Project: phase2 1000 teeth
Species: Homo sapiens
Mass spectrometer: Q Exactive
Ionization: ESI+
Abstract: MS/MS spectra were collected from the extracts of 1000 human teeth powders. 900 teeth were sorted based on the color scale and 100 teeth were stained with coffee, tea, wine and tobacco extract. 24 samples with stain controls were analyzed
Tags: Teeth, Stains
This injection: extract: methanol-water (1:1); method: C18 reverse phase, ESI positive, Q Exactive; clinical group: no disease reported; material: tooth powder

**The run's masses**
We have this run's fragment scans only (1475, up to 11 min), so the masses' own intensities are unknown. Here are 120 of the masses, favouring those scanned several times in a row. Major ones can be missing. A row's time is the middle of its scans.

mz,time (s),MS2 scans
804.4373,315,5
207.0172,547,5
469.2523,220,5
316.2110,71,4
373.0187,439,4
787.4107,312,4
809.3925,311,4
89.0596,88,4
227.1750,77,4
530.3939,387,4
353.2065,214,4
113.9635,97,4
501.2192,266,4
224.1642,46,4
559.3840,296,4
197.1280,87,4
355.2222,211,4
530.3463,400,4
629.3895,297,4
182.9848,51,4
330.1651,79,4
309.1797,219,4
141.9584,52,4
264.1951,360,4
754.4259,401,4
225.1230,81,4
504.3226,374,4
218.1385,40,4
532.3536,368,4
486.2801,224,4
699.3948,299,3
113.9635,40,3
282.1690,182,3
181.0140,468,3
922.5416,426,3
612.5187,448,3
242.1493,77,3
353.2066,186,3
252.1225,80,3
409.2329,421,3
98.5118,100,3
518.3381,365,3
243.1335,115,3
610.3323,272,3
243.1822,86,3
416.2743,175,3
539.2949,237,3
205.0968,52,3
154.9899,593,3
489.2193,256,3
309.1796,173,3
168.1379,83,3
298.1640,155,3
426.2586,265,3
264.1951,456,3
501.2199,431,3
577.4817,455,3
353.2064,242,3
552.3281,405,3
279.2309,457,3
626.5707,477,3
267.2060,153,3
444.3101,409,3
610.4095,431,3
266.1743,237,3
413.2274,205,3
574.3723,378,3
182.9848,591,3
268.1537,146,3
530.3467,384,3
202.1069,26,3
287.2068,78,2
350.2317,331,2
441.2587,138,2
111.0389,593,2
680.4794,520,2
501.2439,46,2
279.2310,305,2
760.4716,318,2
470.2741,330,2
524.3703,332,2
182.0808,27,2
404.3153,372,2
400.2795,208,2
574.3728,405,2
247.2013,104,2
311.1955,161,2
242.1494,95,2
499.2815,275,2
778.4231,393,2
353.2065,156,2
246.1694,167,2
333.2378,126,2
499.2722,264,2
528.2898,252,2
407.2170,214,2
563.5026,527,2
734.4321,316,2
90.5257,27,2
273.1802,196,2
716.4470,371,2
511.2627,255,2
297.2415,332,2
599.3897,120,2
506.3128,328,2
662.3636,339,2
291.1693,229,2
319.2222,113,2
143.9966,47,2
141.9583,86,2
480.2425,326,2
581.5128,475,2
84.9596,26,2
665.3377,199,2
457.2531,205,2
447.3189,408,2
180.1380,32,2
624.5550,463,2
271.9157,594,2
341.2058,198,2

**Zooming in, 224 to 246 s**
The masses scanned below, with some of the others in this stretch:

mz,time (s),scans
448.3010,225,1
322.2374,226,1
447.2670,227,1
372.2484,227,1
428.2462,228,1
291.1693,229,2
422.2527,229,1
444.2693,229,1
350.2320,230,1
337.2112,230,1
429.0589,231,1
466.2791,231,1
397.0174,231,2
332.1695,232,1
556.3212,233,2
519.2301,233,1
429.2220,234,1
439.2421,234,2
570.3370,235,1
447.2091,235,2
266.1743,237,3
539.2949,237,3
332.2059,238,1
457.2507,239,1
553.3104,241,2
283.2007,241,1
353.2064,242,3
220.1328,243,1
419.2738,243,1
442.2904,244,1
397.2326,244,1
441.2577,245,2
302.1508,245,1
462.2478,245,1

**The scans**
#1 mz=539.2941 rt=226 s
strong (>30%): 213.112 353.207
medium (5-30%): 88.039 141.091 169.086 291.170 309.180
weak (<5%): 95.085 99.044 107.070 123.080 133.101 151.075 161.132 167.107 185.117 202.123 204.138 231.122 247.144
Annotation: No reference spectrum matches. Candidate ion formulas, none certain: C27H43N2O9+, score 0.27. Low-mass fragments fit 141.091 C8H13O2+, 88.039 C3H6NO2+.

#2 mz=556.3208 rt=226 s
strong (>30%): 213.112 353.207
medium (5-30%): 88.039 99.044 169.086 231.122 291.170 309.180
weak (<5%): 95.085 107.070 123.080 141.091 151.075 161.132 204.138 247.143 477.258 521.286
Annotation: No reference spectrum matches. Candidate ion formulas, none certain: C27H46N3O9+, score 0.15. Low-mass fragments fit 99.044 C5H7O2+, 88.039 C3H6NO2+.

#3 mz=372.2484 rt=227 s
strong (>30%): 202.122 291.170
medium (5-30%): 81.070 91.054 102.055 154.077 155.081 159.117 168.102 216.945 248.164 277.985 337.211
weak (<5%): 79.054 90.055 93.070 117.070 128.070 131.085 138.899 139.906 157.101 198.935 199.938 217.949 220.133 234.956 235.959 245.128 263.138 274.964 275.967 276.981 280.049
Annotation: Ion formula probably C18H34N3O5+. This ion alone may not settle the call.
Fragment ions:
m/z 337.211 C18H29N2O4+
m/z 291.170 C16H23N2O3+
m/z 248.164 C15H22NO2+
m/z 202.122 C13H16NO+
m/z 168.102 C9H14NO2+
m/z 159.117 C12H15+
m/z 155.081 C7H11N2O2+
m/z 102.055 C4H8NO2+
m/z 91.054 C7H7+
m/z 81.070 C6H9+

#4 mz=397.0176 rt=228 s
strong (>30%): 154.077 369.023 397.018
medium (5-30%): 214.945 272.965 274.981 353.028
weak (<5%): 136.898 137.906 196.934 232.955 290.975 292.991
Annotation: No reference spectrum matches. Candidate ion formulas, none certain: C19H14BrN2O3+, score 0.18. Precursor loses CO to 369.023, CO2 to 353.028.

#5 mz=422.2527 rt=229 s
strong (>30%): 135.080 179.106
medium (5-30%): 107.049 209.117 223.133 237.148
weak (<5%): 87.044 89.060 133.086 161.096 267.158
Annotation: Composition C23H36NO6+; not identified further. Likely class: Benzene and substituted derivatives.
Fragment ions:
m/z 237.148 C14H21O3+
m/z 223.133 C13H19O3+
m/z 209.117 C12H17O3+
m/z 179.106 C11H15O2+
m/z 135.080 C9H11O+
m/z 107.049 C7H7O+

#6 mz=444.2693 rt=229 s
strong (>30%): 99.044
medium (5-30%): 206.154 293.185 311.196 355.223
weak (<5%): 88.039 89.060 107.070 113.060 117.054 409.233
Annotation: Ion formula probably C21H38N3O7+.
Fragment ions:
m/z 355.223 C18H31N2O5+
m/z 311.196 C16H27N2O4+
m/z 293.185 C16H25N2O3+
m/z 206.154 C13H20NO+
m/z 117.054 C5H9O3+
m/z 107.070 C4H11O3+
m/z 99.044 C5H7O2+

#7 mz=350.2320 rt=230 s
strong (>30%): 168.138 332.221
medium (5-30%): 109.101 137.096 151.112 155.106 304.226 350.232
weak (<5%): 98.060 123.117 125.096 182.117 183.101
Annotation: C20H32NO4+; most likely C20H31NO4 as [M+H]+. No structure assigned.
Fragment ions:
m/z 350.232 C20H32NO4+ precursor
m/z 332.221 C20H30NO3+
m/z 304.226 C19H30NO2+
m/z 183.101 C10H15O3+
m/z 168.138 C10H18NO+
m/z 155.106 C9H15O2+
m/z 151.112 C10H15O+
m/z 137.096 C9H13O+
m/z 109.101 C8H13+

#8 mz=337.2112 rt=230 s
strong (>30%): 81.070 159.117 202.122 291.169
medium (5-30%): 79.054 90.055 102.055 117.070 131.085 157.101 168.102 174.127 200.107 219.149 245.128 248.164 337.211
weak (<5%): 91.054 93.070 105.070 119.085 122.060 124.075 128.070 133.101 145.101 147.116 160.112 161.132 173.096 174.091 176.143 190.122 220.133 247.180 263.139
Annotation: C18H29N2O4+; most likely C18H28N2O4 as [M+H]+. No structure assigned.
Fragment ions:
m/z 337.211 C18H29N2O4+ precursor
m/z 291.169 C16H23N2O3+
m/z 248.164 C15H22NO2+
m/z 219.149 C13H19N2O+
m/z 202.122 C13H16NO+
m/z 174.127 C12H16N+
m/z 168.102 C9H14NO2+
m/z 159.117 C12H15+
m/z 157.101 C12H13+
m/z 145.101 C11H13+
m/z 131.085 C10H11+
m/z 122.060 C7H8NO+
m/z 117.070 C9H9+
m/z 102.055 C4H8NO2+
m/z 90.055 C3H8NO2+
m/z 81.070 C6H9+
m/z 79.054 C6H7+

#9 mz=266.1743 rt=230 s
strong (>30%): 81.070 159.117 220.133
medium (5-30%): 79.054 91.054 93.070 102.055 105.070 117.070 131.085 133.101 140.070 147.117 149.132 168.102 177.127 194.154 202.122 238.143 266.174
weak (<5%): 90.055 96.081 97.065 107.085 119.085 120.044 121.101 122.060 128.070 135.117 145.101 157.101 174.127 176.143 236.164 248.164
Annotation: Composition C15H24NO3+; not identified further.
Fragment ions:
m/z 266.174 C15H24NO3+ precursor
m/z 248.164 C15H22NO2+
m/z 238.143 C13H20NO3+
m/z 220.133 C13H18NO2+
m/z 202.122 C13H16NO+
m/z 194.154 C12H20NO+
m/z 177.127 C12H17O+
m/z 176.143 C12H18N+
m/z 168.102 C9H14NO2+
m/z 159.117 C12H15+
m/z 149.132 C11H17+
m/z 147.117 C11H15+
m/z 140.070 C7H10NO2+
m/z 133.101 C10H13+
m/z 131.085 C10H11+
m/z 121.101 C9H13+
m/z 119.085 C9H11+
m/z 117.070 C9H9+
m/z 105.070 C8H9+
m/z 102.055 C4H8NO2+
m/z 93.070 C7H9+
m/z 91.054 C7H7+
m/z 81.070 C6H9+
m/z 79.054 C6H7+

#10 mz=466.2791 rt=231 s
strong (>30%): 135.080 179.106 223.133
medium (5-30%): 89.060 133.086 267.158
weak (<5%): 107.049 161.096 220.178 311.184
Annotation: C25H40NO7+; most likely C25H36O7 as [M+NH4]+. No structure assigned. Likely class: Benzene and substituted derivatives.
Ranked candidates for C25H36O7 [M+NH4]+:
CC(C)(c1ccc(OCCOCCO)cc1)c1ccc(OCCOCCOCCO)cc1 (in silico) (0.21)
not listed (0.79)
Fragment ions:
m/z 267.158 C15H23O4+
m/z 223.133 C13H19O3+
m/z 179.106 C11H15O2+
m/z 135.080 C9H11O+

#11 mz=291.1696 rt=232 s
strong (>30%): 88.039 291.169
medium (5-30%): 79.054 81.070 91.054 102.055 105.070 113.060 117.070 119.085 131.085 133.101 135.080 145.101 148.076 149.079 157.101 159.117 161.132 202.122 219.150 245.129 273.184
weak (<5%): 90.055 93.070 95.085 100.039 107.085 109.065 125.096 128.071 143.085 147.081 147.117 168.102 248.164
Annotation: Ion formula probably C16H23N2O3+.
Fragment ions:
m/z 291.169 C16H23N2O3+ precursor
m/z 248.164 C15H22NO2+
m/z 245.129 C14H17N2O2+
m/z 219.150 C13H19N2O+
m/z 202.122 C13H16NO+
m/z 168.102 C9H14NO2+
m/z 161.132 C12H17+
m/z 159.117 C12H15+
m/z 157.101 C12H13+
m/z 148.076 C9H10NO+
m/z 147.117 C11H15+
m/z 147.081 C10H11O+
m/z 145.101 C11H13+
m/z 143.085 C11H11+
m/z 135.080 C9H11O+
m/z 133.101 C10H13+
m/z 131.085 C10H11+
m/z 128.071 C6H10NO2+
m/z 125.096 C8H13O+
m/z 119.085 C9H11+
m/z 117.070 C9H9+
m/z 113.060 C6H9O2+
m/z 109.065 C7H9O+
m/z 107.085 C8H11+
m/z 105.070 C8H9+
m/z 102.055 C4H8NO2+
m/z 100.039 C4H6NO2+
m/z 95.085 C7H11+
m/z 93.070 C7H9+
m/z 91.054 C7H7+
m/z 90.055 C3H8NO2+
m/z 88.039 C3H6NO2+
m/z 81.070 C6H9+
m/z 79.054 C6H7+

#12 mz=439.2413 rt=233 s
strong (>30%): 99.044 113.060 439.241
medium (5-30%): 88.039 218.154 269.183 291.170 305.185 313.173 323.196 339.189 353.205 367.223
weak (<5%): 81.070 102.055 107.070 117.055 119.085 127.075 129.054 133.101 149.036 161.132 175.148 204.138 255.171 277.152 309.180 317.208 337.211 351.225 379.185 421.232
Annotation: Ion formula probably C20H36N2NaO7+. This ion alone may not settle the call.
Fragment ions:
m/z 439.241 C20H36N2NaO7+ precursor
m/z 367.223 C19H31N2O5+
m/z 339.189 C15H28N2NaO5+
m/z 323.196 C17H27N2O4+
m/z 313.173 C13H26N2NaO5+
m/z 309.180 C16H25N2O4+
m/z 305.185 C17H25N2O3+
m/z 269.183 C12H26N2NaO3+
m/z 218.154 C14H20NO+
m/z 127.075 C7H11O2+
m/z 113.060 C6H9O2+
m/z 99.044 C5H7O2+
m/z 88.039 C3H6NO2+

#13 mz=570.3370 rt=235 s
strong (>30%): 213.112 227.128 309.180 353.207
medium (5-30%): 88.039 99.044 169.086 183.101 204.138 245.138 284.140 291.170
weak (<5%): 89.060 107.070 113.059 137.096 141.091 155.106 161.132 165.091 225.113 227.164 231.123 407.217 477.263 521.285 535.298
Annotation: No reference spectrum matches. Candidate ion formulas, none certain: C28H48N3O9+, score 0.14. Low-mass fragments fit 99.044 C5H7O2+, 88.039 C3H6NO2+.

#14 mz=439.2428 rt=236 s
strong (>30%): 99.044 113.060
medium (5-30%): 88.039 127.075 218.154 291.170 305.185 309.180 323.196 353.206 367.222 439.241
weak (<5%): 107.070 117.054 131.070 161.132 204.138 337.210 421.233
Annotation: Ion formula probably C20H36N2NaO7+. This ion alone may not settle the call.
Fragment ions:
m/z 439.241 C20H36N2NaO7+ precursor
m/z 367.222 C19H31N2O5+
m/z 323.196 C17H27N2O4+
m/z 309.180 C16H25N2O4+
m/z 305.185 C17H25N2O3+
m/z 218.154 C14H20NO+
m/z 204.138 C13H18NO+
m/z 127.075 C7H11O2+
m/z 113.060 C6H9O2+
m/z 99.044 C5H7O2+
m/z 88.039 C3H6NO2+

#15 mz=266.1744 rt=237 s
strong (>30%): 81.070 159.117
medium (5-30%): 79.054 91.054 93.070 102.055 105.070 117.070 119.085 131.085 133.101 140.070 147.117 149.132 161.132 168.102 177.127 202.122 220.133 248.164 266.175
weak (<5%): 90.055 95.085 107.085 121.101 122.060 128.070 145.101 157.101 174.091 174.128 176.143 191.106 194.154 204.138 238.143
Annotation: Composition C15H24NO3+; not identified further.
Fragment ions:
m/z 266.175 C15H24NO3+ precursor
m/z 248.164 C15H22NO2+
m/z 220.133 C13H18NO2+
m/z 202.122 C13H16NO+
m/z 177.127 C12H17O+
m/z 168.102 C9H14NO2+
m/z 161.132 C12H17+
m/z 159.117 C12H15+
m/z 149.132 C11H17+
m/z 147.117 C11H15+
m/z 140.070 C7H10NO2+
m/z 133.101 C10H13+
m/z 131.085 C10H11+
m/z 119.085 C9H11+
m/z 117.070 C9H9+
m/z 105.070 C8H9+
m/z 102.055 C4H8NO2+
m/z 93.070 C7H9+
m/z 91.054 C7H7+
m/z 81.070 C6H9+
m/z 79.054 C6H7+

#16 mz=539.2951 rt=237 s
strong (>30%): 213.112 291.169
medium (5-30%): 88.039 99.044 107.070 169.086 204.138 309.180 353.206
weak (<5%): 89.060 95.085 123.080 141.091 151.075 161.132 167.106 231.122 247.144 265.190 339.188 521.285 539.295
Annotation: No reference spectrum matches. Candidate ion formulas, none certain: C27H43N2O9+, score 0.67. Top candidate: [M+H]+ of C27H42N2O9. If C27H43N2O9+: peaks explained: 353.206 C18H29N2O5+, 309.180 C16H25N2O4+, 291.169 C16H23N2O3+, 231.122 C11H19O5+, 213.112 C11H17O4+, 204.138 C13H18NO+, 169.086 C9H13O3+, 141.091 C8H13O2+, 107.070 C4H11O3+, 99.044 C5H7O2+, 88.039 C3H6NO2+.

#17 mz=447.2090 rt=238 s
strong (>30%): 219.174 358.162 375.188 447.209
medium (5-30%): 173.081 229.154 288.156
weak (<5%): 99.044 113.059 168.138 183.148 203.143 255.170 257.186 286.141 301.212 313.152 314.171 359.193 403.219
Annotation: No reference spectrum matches. Candidate ion formulas, none certain: C21H32N2NaO7+, score 0.24. Low-mass fragments fit 99.044 C5H7O2+.

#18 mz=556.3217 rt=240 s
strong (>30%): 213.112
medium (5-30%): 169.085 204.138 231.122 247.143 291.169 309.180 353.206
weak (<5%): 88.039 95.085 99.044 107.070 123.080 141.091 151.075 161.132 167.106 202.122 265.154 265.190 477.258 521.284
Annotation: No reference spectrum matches. Candidate ion formulas, none certain: C27H46N3O9+, score 0.11.

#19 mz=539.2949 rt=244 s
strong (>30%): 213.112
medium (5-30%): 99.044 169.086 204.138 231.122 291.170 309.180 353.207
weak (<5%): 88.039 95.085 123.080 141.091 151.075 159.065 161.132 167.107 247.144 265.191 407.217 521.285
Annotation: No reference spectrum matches. Candidate ion formulas, none certain: C27H43N2O9+, score 0.68. Top candidate: [M+H]+ of C27H42N2O9. If C27H43N2O9+: fragment formulas: 353.207 C18H29N2O5+, 309.180 C16H25N2O4+, 291.170 C16H23N2O3+, 231.122 C11H19O5+, 213.112 C11H17O4+, 204.138 C13H18NO+, 169.086 C9H13O3+, 99.044 C5H7O2+.

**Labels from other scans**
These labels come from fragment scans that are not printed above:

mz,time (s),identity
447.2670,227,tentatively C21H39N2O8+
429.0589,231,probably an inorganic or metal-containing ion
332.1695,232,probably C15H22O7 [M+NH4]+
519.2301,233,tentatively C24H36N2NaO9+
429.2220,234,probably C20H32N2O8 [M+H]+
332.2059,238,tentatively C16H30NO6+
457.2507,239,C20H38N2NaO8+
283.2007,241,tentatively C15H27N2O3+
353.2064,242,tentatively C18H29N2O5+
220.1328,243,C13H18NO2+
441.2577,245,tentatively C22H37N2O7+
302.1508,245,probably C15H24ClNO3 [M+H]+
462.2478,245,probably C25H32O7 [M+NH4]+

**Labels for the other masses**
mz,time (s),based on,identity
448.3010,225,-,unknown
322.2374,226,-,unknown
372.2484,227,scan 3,tentatively C18H34N3O5+
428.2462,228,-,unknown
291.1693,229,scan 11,tentatively C16H23N2O3+
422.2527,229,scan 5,C23H36NO6+
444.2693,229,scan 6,tentatively C21H38N3O7+
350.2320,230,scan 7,probably C20H31NO4 [M+H]+
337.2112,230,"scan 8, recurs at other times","probably C18H28N2O4 [M+H]+ (perhaps background, or a peak's tail)"
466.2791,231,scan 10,probably C25H36O7 [M+NH4]+
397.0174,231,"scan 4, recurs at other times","unknown (perhaps background, or a peak's tail)"
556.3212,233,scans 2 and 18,unknown
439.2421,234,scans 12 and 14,tentatively C20H36N2NaO7+
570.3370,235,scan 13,unknown
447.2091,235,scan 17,unknown
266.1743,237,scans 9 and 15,C15H24NO3+
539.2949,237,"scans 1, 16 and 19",unknown
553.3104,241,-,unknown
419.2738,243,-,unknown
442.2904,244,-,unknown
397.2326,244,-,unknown